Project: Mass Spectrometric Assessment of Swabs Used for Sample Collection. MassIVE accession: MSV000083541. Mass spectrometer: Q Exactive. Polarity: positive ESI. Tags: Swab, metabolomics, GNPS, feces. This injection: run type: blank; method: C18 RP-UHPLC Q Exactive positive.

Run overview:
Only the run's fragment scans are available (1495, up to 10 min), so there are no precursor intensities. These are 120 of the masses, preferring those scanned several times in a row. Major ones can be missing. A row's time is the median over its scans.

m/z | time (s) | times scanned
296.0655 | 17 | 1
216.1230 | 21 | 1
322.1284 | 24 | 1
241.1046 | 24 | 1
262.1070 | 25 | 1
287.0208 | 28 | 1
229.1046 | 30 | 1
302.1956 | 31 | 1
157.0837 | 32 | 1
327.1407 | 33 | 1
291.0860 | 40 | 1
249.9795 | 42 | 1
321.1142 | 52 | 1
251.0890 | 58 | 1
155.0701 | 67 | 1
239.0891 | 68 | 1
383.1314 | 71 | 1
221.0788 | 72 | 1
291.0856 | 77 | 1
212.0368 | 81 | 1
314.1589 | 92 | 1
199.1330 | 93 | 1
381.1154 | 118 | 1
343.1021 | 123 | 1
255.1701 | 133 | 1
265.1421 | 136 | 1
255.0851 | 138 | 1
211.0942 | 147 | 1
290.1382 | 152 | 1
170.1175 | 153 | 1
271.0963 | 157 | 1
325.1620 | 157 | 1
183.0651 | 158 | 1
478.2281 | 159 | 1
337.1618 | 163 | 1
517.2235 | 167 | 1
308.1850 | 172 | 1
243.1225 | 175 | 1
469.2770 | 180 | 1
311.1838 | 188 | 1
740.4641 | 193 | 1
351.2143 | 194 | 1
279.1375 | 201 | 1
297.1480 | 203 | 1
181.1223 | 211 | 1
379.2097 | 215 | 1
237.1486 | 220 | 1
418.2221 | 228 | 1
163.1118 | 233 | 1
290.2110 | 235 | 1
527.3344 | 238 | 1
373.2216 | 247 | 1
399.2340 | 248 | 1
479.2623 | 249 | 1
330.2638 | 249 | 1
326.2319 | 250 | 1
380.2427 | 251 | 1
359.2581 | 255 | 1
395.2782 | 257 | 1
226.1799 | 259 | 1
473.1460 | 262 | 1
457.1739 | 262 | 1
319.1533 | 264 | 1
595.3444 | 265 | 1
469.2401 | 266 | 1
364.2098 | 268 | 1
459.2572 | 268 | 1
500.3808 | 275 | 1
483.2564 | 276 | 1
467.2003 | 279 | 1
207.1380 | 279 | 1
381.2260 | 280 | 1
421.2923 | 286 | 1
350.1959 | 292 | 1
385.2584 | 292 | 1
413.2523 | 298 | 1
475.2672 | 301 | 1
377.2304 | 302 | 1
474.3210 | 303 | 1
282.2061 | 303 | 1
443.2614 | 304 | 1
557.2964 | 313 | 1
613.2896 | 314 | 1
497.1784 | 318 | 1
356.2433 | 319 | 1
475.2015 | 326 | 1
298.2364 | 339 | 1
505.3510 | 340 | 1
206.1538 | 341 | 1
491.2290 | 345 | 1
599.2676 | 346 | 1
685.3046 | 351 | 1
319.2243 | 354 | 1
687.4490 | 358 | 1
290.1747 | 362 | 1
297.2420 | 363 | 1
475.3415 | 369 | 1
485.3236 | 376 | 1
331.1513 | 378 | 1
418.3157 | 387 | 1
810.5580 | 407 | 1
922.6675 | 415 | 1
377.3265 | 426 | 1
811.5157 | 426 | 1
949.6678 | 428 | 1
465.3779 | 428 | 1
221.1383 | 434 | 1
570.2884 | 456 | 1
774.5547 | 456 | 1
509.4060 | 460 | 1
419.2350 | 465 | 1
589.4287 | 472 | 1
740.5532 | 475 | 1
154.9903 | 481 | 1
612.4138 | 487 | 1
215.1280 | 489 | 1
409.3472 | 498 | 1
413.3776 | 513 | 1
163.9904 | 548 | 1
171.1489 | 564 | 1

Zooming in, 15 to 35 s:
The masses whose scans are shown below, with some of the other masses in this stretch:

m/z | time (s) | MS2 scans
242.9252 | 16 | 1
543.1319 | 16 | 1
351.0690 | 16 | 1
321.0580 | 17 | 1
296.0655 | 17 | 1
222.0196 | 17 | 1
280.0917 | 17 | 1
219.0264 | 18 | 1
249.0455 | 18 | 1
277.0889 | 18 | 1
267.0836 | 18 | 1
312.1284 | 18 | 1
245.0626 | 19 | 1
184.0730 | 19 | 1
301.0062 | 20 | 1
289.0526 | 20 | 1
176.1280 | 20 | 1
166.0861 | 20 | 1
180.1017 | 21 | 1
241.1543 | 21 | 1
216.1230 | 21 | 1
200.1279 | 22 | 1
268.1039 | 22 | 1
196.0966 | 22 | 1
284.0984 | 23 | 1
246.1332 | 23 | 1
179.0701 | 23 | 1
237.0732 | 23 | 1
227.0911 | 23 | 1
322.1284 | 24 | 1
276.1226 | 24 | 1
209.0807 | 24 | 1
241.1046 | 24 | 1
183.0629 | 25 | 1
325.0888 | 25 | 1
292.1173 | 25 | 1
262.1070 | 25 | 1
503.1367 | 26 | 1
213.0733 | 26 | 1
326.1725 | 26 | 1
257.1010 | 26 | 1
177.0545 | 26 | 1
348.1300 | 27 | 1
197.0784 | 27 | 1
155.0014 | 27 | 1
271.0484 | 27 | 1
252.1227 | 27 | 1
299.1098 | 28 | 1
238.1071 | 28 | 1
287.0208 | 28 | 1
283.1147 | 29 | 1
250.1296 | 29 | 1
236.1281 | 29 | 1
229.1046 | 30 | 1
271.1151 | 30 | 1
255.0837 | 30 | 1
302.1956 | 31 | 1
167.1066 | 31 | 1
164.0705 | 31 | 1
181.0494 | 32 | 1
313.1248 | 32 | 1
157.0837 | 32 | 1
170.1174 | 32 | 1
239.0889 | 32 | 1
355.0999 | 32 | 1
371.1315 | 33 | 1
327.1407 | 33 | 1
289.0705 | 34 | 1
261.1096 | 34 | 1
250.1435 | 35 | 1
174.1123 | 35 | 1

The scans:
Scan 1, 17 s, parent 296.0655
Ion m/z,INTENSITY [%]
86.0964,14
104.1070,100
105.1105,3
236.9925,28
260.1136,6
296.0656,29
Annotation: C8H20NO6P, seen as [M+K]+; assigned to Glycero-3-phosphocholine, C[N+](C)(C)CCOP(=O)([O-])OCC(O)CO. Confidence 0.95. Likely class: Glycerophospholipids.
Possible structures for C8H20NO6P [M+K]+ (probability):
  Glycero-3-phosphocholine, C[N+](C)(C)CCOP(=O)([O-])OCC(O)CO: 0.95
  none of these: 0.05
Assigned peaks:
  86.0964: C5H12N+
  104.1070: C5H14NO+ choline
  236.9925: C5H11KO6P+ from *CCOP(=O)([O-])OCC(O)CO
  296.0656: precursor

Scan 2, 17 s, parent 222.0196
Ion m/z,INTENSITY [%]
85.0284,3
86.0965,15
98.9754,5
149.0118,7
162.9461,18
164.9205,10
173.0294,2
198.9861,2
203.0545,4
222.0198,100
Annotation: Ion formula probably C5H13KNO4S+. The call may need more than this one scan. Confidence 0.67.
Possible structures for C5H13NO4S [M+K]+ (probability):
  choline sulfate, C[N+](C)(C)CCOS(=O)(=O)[O-]: 0.46
  none of these: 0.54
Assigned peaks:
  85.0284: C4H5O2+
  86.0965: C5H12N+
  98.9754: H3O4S+
  162.9461: C2H4KO4S+ (loss of C3H9N)
  222.0198: precursor

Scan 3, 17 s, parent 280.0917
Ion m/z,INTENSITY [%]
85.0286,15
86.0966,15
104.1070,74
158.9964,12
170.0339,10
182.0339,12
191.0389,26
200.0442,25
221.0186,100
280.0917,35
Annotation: Appears at about the same time as scan 1, and the two masses fit one molecule, C8H20NO6P, as [M+K]+ there and [M+Na]+ here. Likely Glycero-3-phosphocholine, C[N+](C)(C)CCOP(=O)([O-])OCC(O)CO (C8H20NO6P, [M+Na]+). Confidence 0.77.
Possible structures for C8H20NO6P [M+Na]+ (probability):
  Glycero-3-phosphocholine, C[N+](C)(C)CCOP(=O)([O-])OCC(O)CO: 0.77
  beta-glycerylphosphocholine, C[N+](C)(C)CCOP(=O)([O-])OC(CO)CO: 0.06
  none of these: 0.17
Assigned peaks:
  85.0286: C4H5O2+
  86.0966: C5H12N+
  104.1070: C5H14NO+ choline
  221.0186: C5H11NaO6P+ from *CCOP(=O)([O-])OCC(O)CO
  280.0917: precursor

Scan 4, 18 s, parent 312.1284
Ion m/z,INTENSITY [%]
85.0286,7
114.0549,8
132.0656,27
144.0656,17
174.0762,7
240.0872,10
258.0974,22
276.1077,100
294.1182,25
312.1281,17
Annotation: C11H22NO9+; most likely C11H21NO9 as [M+H]+. No structure assigned. Confidence 0.99.
Assigned peaks:
  85.0286: C4H5O2+
  114.0549: C5H8NO2+
  132.0656: C5H10NO3+
  144.0656: C6H10NO3+
  174.0762: C7H12NO4+
  240.0872: C11H14NO5+
  258.0974: C11H16NO6+ (loss of 3 H2O)
  276.1077: C11H18NO7+ (loss of 2 H2O)
  294.1182: C11H20NO8+ (loss of H2O)
  312.1281: precursor

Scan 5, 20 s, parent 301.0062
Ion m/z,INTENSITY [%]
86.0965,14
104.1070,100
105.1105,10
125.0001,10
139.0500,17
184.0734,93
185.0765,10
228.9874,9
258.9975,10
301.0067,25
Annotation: By mass alone: 86.0965 C5H12N+. No confident formula. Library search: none.

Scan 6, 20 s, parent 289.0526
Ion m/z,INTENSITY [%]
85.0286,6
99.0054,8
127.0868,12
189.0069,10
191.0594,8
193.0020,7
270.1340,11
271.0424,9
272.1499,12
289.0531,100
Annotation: Losses from the precursor: H2O to 271.0424. By mass alone: 85.0286 C4H5O2+. No confident formula. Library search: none.

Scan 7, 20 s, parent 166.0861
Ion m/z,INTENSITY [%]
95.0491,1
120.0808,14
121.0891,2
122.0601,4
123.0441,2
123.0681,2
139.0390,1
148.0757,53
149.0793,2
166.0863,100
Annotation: C9H12NO2+; most likely C9H11NO2 as [M+H]+. No structure assigned. Confidence 0.80.
Assigned peaks:
  120.0808: C8H10N+ (loss of CH2O2)
  122.0601: C7H8NO+ (loss of C2H4O)
  123.0441: C7H7O2+ (loss of C2H5N)
  148.0757: C9H10NO+ (loss of H2O)
  166.0863: precursor

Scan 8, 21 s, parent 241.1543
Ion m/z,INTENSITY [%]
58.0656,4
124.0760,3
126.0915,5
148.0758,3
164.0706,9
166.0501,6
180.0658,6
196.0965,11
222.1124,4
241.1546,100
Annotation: C12H21N2O3+; most likely C12H17NO3 as [M+NH4]+. No structure assigned. Confidence 0.91.
Assigned peaks:
  58.0656: C3H8N+
  124.0760: C7H10NO+
  126.0915: C7H12NO+
  148.0758: C9H10NO+
  164.0706: C9H10NO2+
  196.0965: C10H14NO3+ (loss of C2H7N)
  241.1546: precursor

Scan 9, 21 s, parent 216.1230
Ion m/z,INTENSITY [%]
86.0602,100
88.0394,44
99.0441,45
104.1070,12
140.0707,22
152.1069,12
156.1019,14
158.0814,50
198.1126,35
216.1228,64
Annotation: C10H18NO4+; most likely C10H17NO4 as [M+H]+. No structure assigned. Confidence 0.91.
Assigned peaks:
  86.0602: C4H8NO+
  88.0394: C3H6NO2+
  99.0441: C5H7O2+
  104.1070: C5H14NO+
  140.0707: C7H10NO2+ (loss of C3H8O2)
  152.1069: C9H14NO+ (loss of CH2O2 + H2O)
  156.1019: C8H14NO2+ (loss of C2H4O2)
  158.0814: C7H12NO3+ (loss of C3H6O)
  198.1126: C10H16NO3+ (loss of H2O)
  216.1228: precursor

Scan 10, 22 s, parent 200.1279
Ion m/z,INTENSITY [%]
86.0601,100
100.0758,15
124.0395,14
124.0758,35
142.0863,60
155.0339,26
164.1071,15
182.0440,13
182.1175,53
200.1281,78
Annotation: Composition C10H18NO3+; not identified further. Confidence 0.99.
Assigned peaks:
  86.0601: C4H8NO+
  100.0758: C5H10NO+
  124.0758: C7H10NO+ (loss of C3H8O2)
  142.0863: C7H12NO2+ (loss of C3H6O)
  164.1071: C10H14NO+ (loss of 2 H2O)
  182.1175: C10H16NO2+ (loss of H2O)
  200.1281: precursor

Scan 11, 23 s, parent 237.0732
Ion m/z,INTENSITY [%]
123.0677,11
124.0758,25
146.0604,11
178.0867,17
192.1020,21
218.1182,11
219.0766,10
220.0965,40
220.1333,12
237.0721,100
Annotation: Ion formula probably C10H14NaO5+. This ion alone may not settle the call.

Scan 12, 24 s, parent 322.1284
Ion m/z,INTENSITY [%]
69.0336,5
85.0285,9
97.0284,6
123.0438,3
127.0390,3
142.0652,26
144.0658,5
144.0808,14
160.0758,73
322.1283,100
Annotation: C16H20NO6+; most likely C16H19NO6 as [M+H]+. No structure assigned. Confidence 0.86.
Assigned peaks:
  69.0336: C4H5O+
  85.0285: C4H5O2+
  97.0284: C5H5O2+
  142.0652: C10H8N+
  144.0658: C6H10NO3+
  144.0808: C10H10N+
  160.0758: C10H10NO+
  322.1283: precursor

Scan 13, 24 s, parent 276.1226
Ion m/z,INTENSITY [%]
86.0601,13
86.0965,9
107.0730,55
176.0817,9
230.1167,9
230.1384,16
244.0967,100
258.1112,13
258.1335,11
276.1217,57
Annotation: C15H18NO4+; most likely C15H17NO4 as [M+H]+. No structure assigned. Confidence 0.81.
Assigned peaks:
  86.0601: C4H8NO+
  86.0965: C5H12N+
  107.0730: C7H9N+•
  230.1167: C14H16NO2+ (loss of CH2O2)
  244.0967: C14H14NO3+ (loss of CH4O)
  276.1217: precursor

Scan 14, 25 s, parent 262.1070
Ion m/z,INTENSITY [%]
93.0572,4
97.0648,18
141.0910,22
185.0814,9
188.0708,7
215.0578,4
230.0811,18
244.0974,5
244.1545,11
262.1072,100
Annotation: C14H16NO4+; most likely C14H15NO4 as [M+H]+. No structure assigned. Confidence 0.73.
Assigned peaks:
  93.0572: C6H7N+•
  97.0648: C6H9O+
  141.0910: C8H13O2+
  185.0814: C9H13O4+ (loss of C5H3N)
  188.0708: C11H10NO2+ (loss of C3H6O2)
  215.0578: C12H9NO3+•
  230.0811: C13H12NO3+ (loss of CH4O)
  244.0974: C14H14NO3+ (loss of H2O)
  262.1072: precursor

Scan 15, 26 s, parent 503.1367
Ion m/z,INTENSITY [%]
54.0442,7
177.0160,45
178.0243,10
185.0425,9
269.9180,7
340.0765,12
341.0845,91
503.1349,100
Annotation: C19H28NaO14+; most likely C19H28O14 as [M+Na]+. No structure assigned. Confidence 0.98.
Possible structures for C19H28O14 [M+Na]+ (probability):
  COc1cc(O)cc(OC2OC(CO)C(O)C(O)C2O)c1OC1OC(CO)C(O)C(O)C1O (in silico): 0.11
  COc1c(OC2OC(CO)C(O)C(O)C2O)ccc(OC2OC(CO)C(O)C(O)C2O)c1O (in silico): 0.04
  COc1cc(OC2OC(CO)C(O)C(O)C2O)cc(O)c1OC1OC(CO)C(O)C(O)C1O (in silico): 0.04
  none of these: 0.81
Assigned peaks:
  177.0160: C7H6NaO4+
  178.0243: C7H7NaO4+•
  185.0425: C6H10NaO5+
  340.0765: C13H17NaO9+•
  341.0845: C13H18NaO9+
  503.1349: precursor

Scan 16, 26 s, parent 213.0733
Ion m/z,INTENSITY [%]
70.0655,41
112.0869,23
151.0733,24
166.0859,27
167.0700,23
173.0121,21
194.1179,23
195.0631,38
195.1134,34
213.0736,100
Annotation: Losses from the precursor: H2O to 195.0631. By mass alone: 70.0655 C4H8N+. Commonly read as 70.0655 (proline immonium), though other structures fit. No confident formula. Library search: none.

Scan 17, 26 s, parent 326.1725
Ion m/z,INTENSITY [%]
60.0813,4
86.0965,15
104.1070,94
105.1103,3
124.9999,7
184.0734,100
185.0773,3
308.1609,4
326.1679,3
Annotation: C13H29NO6P+; most likely C13H28NO6P as [M+H]+. No structure assigned. Confidence 0.76.
Assigned peaks:
  60.0813: C3H10N+
  86.0965: C5H12N+
  104.1070: C5H14NO+
  124.9999: C2H6O4P+
  184.0734: C5H15NO4P+

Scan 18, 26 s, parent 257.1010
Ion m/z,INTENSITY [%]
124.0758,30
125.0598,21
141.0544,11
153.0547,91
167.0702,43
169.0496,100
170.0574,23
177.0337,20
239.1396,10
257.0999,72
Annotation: Losses from the precursor: C5H8O4 to 125.0598. Ranked ion formulas (unconfirmed): C12H17O6+ 0.67. The first would be C12H16O6 as [M+H]+. Under C12H17O6+: assigned ions: 169.0496 C8H9O4+, 167.0702 C9H11O3+, 153.0547 C8H9O3+, 141.0544 C7H9O3+, 125.0598 C7H9O2+. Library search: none.

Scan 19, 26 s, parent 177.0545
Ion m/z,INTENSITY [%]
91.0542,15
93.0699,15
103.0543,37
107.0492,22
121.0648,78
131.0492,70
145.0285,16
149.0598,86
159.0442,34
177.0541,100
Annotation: Composition C10H9O3+; not identified further. Possibly formed in the source. Confidence 0.99.
Assigned peaks:
  91.0542: C7H7+ (loss of C3H2O3)
  93.0699: C7H9+ (loss of C3O3)
  103.0543: C8H7+ (loss of C2H2O3)
  107.0492: C7H7O+ (loss of C3H2O2)
  121.0648: C8H9O+ (loss of C2O2)
  131.0492: C9H7O+ (loss of CH2O2)
  145.0285: C9H5O2+ (loss of CH4O)
  149.0598: C9H9O2+ (loss of CO)
  159.0442: C10H7O2+ (loss of H2O)
  177.0541: precursor

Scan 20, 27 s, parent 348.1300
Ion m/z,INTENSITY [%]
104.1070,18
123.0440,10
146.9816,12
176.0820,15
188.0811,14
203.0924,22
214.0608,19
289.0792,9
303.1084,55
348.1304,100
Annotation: Ion formula probably C15H18N5O5+. Confidence 0.64.
Assigned peaks:
  123.0440: C7H7O2+
  176.0820: C9H10N3O+
  188.0811: C10H10N3O+
  214.0608: C11H8N3O2+
  303.1084: C14H15N4O4+ (loss of CH3NO)
  348.1304: precursor

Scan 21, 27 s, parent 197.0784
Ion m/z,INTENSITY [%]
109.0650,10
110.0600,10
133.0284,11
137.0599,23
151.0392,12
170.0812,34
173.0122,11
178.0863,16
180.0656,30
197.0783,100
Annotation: Composition C8H14NaO4+; not identified further. This ion alone may not settle the call.

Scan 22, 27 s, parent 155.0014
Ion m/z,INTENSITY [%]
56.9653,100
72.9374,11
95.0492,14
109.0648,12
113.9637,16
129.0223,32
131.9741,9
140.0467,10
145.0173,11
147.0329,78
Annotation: Probably not a sample metabolite as such: calcium adduct ion, CaC5H7O3+. Confidence 0.52.

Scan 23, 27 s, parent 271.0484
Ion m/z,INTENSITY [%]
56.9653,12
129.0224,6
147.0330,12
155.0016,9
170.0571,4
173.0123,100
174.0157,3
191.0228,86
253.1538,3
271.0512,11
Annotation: Likely metal adduct ion. Confidence 0.67.

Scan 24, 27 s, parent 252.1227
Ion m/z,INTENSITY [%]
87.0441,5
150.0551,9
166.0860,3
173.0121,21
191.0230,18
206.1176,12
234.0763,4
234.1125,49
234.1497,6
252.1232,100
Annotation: C13H18NO4+; most likely C13H17NO4 as [M+H]+. No structure assigned. Confidence 0.80.
Assigned peaks:
  87.0441: C4H7O2+
  150.0551: C8H8NO2+
  166.0860: C9H12NO2+ (loss of C4H6O2)
  206.1176: C12H16NO2+ (loss of CH2O2)
  234.1125: C13H16NO3+ (loss of H2O)
  252.1232: precursor

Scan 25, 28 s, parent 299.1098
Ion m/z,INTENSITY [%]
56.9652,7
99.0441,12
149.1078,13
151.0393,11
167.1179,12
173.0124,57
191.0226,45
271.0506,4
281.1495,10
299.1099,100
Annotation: By mass alone: 167.1179 C9H15N2O+, 99.0441 C5H7O2+. No confident formula. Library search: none.

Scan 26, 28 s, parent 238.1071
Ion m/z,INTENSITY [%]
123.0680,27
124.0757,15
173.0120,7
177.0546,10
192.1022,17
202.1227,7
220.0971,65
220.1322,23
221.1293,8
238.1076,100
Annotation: C12H16NO4+; most likely C12H15NO4 as [M+H]+. No structure assigned. Confidence 0.84.
Assigned peaks:
  124.0757: C7H10NO+
  177.0546: C10H9O3+ (loss of C2H7NO)
  192.1022: C11H14NO2+ (loss of CH2O2)
  220.0971: C12H14NO3+ (loss of H2O)
  238.1076: precursor

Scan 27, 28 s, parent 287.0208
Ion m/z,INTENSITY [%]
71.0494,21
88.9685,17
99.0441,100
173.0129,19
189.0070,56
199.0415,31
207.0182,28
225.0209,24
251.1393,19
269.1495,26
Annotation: By mass alone: 99.0441 C5H7O2+, 71.0494 C4H7O+. No confident formula. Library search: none.

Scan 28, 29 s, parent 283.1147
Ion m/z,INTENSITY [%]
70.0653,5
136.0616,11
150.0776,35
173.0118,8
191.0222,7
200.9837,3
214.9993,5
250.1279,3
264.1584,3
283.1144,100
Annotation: By mass alone: 150.0776 C6H8N5+, 136.0616 C5H6N5+, 70.0653 C4H8N+. Commonly read as 136.0616 (protonated adenine), though other structures fit. No confident formula. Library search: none.

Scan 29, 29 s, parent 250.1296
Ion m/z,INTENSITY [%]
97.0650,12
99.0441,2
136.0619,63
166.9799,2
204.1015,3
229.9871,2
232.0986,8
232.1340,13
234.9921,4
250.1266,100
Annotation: By mass alone: 136.0619 C5H6N5+, 97.0650 C6H9O+. Commonly read as 136.0619 (protonated adenine), though other structures fit. Ranked ion formulas (unconfirmed): C11H16N5O2+ 0.29. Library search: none.

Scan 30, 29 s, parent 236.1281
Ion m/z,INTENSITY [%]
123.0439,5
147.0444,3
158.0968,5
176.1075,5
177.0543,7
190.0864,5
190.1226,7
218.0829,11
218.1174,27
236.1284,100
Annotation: C13H18NO3+; most likely C13H17NO3 as [M+H]+. No structure assigned. Confidence 0.72.
Assigned peaks:
  123.0439: C7H7O2+
  147.0444: C9H7O2+ (loss of C4H11NO)
  158.0968: C11H12N+ (loss of C2H6O3)
  176.1075: C11H14NO+ (loss of C2H4O2)
  177.0543: C10H9O3+ (loss of C3H9N)
  190.0864: C11H12NO2+ (loss of C2H6O)
  190.1226: C12H16NO+ (loss of CH2O2)
  218.1174: C13H16NO2+ (loss of H2O)
  236.1284: precursor

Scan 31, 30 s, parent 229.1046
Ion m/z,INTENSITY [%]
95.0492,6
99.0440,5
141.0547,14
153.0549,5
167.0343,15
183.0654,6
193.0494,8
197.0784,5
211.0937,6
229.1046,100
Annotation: Losses from the precursor: H2O to 211.0937, CH4O to 197.0784. By mass alone: 153.0549 C8H9O3+. No confident formula. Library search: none.

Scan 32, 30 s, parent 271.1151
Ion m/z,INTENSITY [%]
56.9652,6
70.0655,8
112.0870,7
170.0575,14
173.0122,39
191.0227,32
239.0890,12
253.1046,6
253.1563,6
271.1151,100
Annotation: Losses from the precursor: H2O to 253.1046, CH4O to 239.0890. By mass alone: 112.0870 C5H10N3+, 70.0655 C4H8N+. Commonly read as 70.0655 (proline immonium), though other structures fit. No confident formula. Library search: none.

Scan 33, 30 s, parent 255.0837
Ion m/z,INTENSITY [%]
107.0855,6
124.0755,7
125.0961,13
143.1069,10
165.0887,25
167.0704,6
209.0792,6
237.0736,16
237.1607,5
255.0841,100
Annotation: Composition C10H16NaO6+; not identified further. Confidence 0.94.
Assigned peaks:
  107.0855: C8H11+
  143.1069: C8H15O2+
  165.0887: C8H14NaO2+ (loss of C2H2O4)
  167.0704: C9H11O3+
  209.0792: C9H14NaO4+ (loss of CH2O2)
  237.0736: C10H14NaO5+ (loss of H2O)
  255.0841: precursor

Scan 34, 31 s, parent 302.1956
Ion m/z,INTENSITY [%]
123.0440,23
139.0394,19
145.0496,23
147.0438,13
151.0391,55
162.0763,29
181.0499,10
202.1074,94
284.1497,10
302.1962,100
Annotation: Ion formula probably C15H28NO5+. Confidence 0.56.
Possible structures for C15H27NO5 [M+H]+ (probability):
  CC1(C)CC(O)CC(C)(C)N1CCOC(=O)CCC(=O)O: 0.22
  CC1(C)CC(O)CC(C)(C)N1CCOC(=O)CCOC=O: 0.08
  none of these: 0.70
Assigned peaks:
  123.0440: C7H7O2+
  139.0394: C7H7O3+
  145.0496: C6H9O4+
  147.0438: C9H7O2+
  151.0391: C8H7O3+
  162.0763: C6H12NO4+
  202.1074: C9H16NO4+
  302.1962: precursor

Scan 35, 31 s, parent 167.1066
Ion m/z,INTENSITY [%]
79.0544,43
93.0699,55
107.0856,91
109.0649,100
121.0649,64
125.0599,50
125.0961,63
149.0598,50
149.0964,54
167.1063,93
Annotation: Precursor ion composition C10H15O2+; no structure assigned.
Assigned peaks:
  79.0544: C6H7+ (loss of C4H8O2)
  93.0699: C7H9+ (loss of C3H6O2)
  107.0856: C8H11+ (loss of C2H4O2)
  109.0649: C7H9O+ (loss of C3H6O)
  121.0649: C8H9O+ (loss of C2H6O)
  125.0599: C7H9O2+ (loss of C3H6)
  149.0964: C10H13O+ (loss of H2O)
  167.1063: precursor

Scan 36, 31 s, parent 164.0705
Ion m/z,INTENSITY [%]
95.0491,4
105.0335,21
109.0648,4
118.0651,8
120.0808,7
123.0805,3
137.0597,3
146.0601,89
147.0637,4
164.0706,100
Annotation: C9H10NO2+; most likely C9H9NO2 as [M+H]+. No structure assigned. Confidence 0.91.
Possible structures for C9H9NO2 [M+H]+ (probability):
  3-hydroxy-3-methyloxindole, CC1(O)C(=O)Nc2ccccc21: 0.09
  1H-azonine-2-carboxylic acid, O=C(O)c1ccccccc[nH]1: 0.04
  none of these: 0.87
Assigned peaks:
  95.0491: C6H7O+ (loss of C3H3NO)
  105.0335: C7H5O+ (loss of C2H5NO)
  109.0648: C7H9O+ (loss of C2HNO)
  118.0651: C8H8N+ (loss of CH2O2)
  120.0808: C8H10N+ (loss of CO2)
  146.0601: C9H8NO+ (loss of H2O)
  164.0706: precursor

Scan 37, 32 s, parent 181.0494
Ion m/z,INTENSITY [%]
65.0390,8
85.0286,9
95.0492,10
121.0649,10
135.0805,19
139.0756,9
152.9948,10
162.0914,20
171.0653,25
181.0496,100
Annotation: Composition C9H9O4+; not identified further. Confidence 0.99.
Assigned peaks:
  65.0390: C5H5+
  85.0286: C4H5O2+ (loss of C5H4O2)
  95.0492: C6H7O+ (loss of C3H2O3)
  181.0496: precursor

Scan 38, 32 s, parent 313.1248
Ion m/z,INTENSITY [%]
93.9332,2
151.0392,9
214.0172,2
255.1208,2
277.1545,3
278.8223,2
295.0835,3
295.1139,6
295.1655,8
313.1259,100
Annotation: Losses from the precursor: H2O to 295.1139. No confident formula. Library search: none.

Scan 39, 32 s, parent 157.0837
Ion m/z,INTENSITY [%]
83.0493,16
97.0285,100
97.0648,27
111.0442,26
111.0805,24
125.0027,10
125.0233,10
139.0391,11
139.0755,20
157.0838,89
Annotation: Ion formula probably C6H14NaO3+. A better scan would help confirm this.

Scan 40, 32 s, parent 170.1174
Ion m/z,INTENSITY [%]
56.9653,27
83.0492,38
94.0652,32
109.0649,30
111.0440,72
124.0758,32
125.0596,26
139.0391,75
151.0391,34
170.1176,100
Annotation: Composition C9H16NO2+; not identified further. Confidence 0.97.
Assigned peaks:
  83.0492: C5H7O+ (loss of C4H9NO)
  94.0652: C6H8N+ (loss of C3H8O2)
  109.0649: C7H9O+ (loss of C2H7NO)
  111.0440: C6H7O2+ (loss of C3H9N)
  124.0758: C7H10NO+ (loss of C2H6O)
  125.0596: C7H9O2+ (loss of C2H7N)
  170.1176: precursor

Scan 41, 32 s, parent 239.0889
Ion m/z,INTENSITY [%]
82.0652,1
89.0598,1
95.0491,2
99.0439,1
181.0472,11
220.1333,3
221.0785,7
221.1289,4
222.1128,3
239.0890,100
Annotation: Ion formula probably C10H16NaO5+. Confidence 0.81.
Assigned peaks:
  89.0598: C4H9O2+
  95.0491: C6H7O+
  99.0439: C5H7O2+
  181.0472: C7H10NaO4+ (loss of C3H6O)
  221.0785: C10H14NaO4+ (loss of H2O)
  239.0890: precursor

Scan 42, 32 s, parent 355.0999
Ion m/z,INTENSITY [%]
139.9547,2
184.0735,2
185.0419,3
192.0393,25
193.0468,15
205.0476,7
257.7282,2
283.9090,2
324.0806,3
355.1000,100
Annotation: [M+Na]+ of C14H20O9; a weak lead is Leonuriside A, COc1cc(O)cc(OC)c1OC1OC(CO)C(O)C(O)C1O or something close to it. Confidence 0.52.
Possible structures for C14H20O9 [M+Na]+ (probability):
  Leonuriside A, COc1cc(O)cc(OC)c1OC1OC(CO)C(O)C(O)C1O: 0.32
  Koaburaside, COc1cc(OC2OC(CO)C(O)C(O)C2O)cc(OC)c1O: 0.16
  none of these: 0.52
Assigned peaks:
  185.0419: C6H10NaO5+
  192.0393: C8H9NaO4+•
  193.0468: C8H10NaO4+
  205.0476: C9H10NaO4+
  324.0806: C13H17NaO8+•
  355.1000: precursor

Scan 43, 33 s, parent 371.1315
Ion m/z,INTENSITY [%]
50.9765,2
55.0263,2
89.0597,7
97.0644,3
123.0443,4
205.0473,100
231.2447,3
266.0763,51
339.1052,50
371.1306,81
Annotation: Losses from the precursor: CH4O to 339.1052. By mass alone: 89.0597 C4H9O2+. Ranked ion formulas (unconfirmed): C15H24NaO9+ 0.16. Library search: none.

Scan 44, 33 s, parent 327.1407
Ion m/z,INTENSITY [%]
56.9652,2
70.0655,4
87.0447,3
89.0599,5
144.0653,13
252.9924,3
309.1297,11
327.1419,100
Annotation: Losses from the precursor: H2O to 309.1297. Ranked ion formulas (unconfirmed): C11H23N2O9+ 0.62. The first would be C11H22N2O9 as [M+H]+. Under C11H23N2O9+: peaks explained: 309.1297 C11H21N2O8+, 144.0653 C6H10NO3+, 89.0599 C4H9O2+, 87.0447 C4H7O2+, 70.0655 C4H8N+. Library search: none.

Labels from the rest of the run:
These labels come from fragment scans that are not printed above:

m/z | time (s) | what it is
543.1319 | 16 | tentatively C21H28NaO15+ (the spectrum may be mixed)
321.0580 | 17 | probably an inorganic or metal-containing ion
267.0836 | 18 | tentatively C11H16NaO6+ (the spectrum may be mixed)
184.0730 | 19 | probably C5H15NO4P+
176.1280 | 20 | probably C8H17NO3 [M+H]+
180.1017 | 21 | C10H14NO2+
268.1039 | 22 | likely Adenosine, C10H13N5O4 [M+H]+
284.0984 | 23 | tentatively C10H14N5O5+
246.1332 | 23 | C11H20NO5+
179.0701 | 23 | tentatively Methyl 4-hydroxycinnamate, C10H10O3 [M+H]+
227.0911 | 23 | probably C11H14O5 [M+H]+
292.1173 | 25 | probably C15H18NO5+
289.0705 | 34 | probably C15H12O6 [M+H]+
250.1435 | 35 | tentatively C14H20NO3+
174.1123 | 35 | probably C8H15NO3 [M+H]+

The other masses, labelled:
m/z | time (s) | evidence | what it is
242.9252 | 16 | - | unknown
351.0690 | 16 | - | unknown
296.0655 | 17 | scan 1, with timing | probably [M+K]+ of the molecule that gives 280.0917 (likely Glycero-3-phosphocholine)
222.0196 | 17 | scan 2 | tentatively C5H13KNO4S+
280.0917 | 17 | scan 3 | likely Glycero-3-phosphocholine, C8H20NO6P [M+Na]+
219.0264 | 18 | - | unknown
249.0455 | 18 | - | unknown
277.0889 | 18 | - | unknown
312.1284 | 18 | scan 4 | probably C11H21NO9 [M+H]+
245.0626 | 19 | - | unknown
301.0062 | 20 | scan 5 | unknown
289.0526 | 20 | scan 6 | unknown
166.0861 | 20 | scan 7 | probably C9H11NO2 [M+H]+
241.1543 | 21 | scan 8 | probably C12H17NO3 [M+NH4]+
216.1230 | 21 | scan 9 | probably C10H17NO4 [M+H]+
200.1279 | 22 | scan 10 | C10H18NO3+
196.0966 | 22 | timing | probably [M+NH4]+ of the molecule that gives 179.0701 (tentatively Methyl 4-hydroxycinnamate)
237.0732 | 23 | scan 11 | tentatively C10H14NaO5+
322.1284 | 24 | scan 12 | probably C16H19NO6 [M+H]+
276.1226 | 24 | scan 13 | probably C15H17NO4 [M+H]+
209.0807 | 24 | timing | probably [M+H-H2O]+ of the molecule that gives 227.0911 (C11H14O5)
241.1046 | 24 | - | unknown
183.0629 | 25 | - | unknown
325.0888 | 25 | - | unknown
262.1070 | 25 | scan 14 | probably C14H15NO4 [M+H]+
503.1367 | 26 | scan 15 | probably C19H28O14 [M+Na]+
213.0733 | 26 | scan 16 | unknown
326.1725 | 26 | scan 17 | probably C13H28NO6P [M+H]+
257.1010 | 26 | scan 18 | unknown
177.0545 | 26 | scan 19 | C10H9O3+
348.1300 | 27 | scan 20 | tentatively C15H18N5O5+
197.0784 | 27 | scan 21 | probably C8H14NaO4+
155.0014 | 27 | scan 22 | probably a calcium adduct ion
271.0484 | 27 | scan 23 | probably a metal adduct ion
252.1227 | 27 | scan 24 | probably C13H17NO4 [M+H]+
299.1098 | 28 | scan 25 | unknown
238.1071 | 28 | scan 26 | probably C12H15NO4 [M+H]+
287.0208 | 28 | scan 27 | unknown
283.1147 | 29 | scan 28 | unknown
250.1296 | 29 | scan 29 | unknown
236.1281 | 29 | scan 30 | probably C13H17NO3 [M+H]+
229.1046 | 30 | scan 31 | unknown
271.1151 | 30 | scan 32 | unknown
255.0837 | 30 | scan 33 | C10H16NaO6+
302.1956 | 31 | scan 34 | tentatively C15H28NO5+
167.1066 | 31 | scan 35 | C10H15O2+
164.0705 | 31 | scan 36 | probably C9H9NO2 [M+H]+
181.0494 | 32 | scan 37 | C9H9O4+
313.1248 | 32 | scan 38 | unknown
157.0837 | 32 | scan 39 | tentatively C6H14NaO3+
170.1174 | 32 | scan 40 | C9H16NO2+
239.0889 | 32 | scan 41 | tentatively C10H16NaO5+
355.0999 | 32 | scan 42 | tentatively Leonuriside A or an isomer, C14H20O9 [M+Na]+
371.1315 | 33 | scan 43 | unknown
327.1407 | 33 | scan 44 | unknown
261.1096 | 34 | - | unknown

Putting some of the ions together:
- At 17 s, 2 masses probably come from one molecule, likely Glycero-3-phosphocholine (C8H20NO6P): 280.0917 [M+Na]+ and 296.0655 [M+K]+.
- At 23 s, 2 masses probably come from one molecule, tentatively Methyl 4-hydroxycinnamate (C10H10O3): 179.0701 [M+H]+ and 196.0966 [M+NH4]+.
- At 23 s, 2 masses probably come from one molecule, C11H14O5: 227.0911 [M+H]+ and 209.0807 [M+H-H2O]+.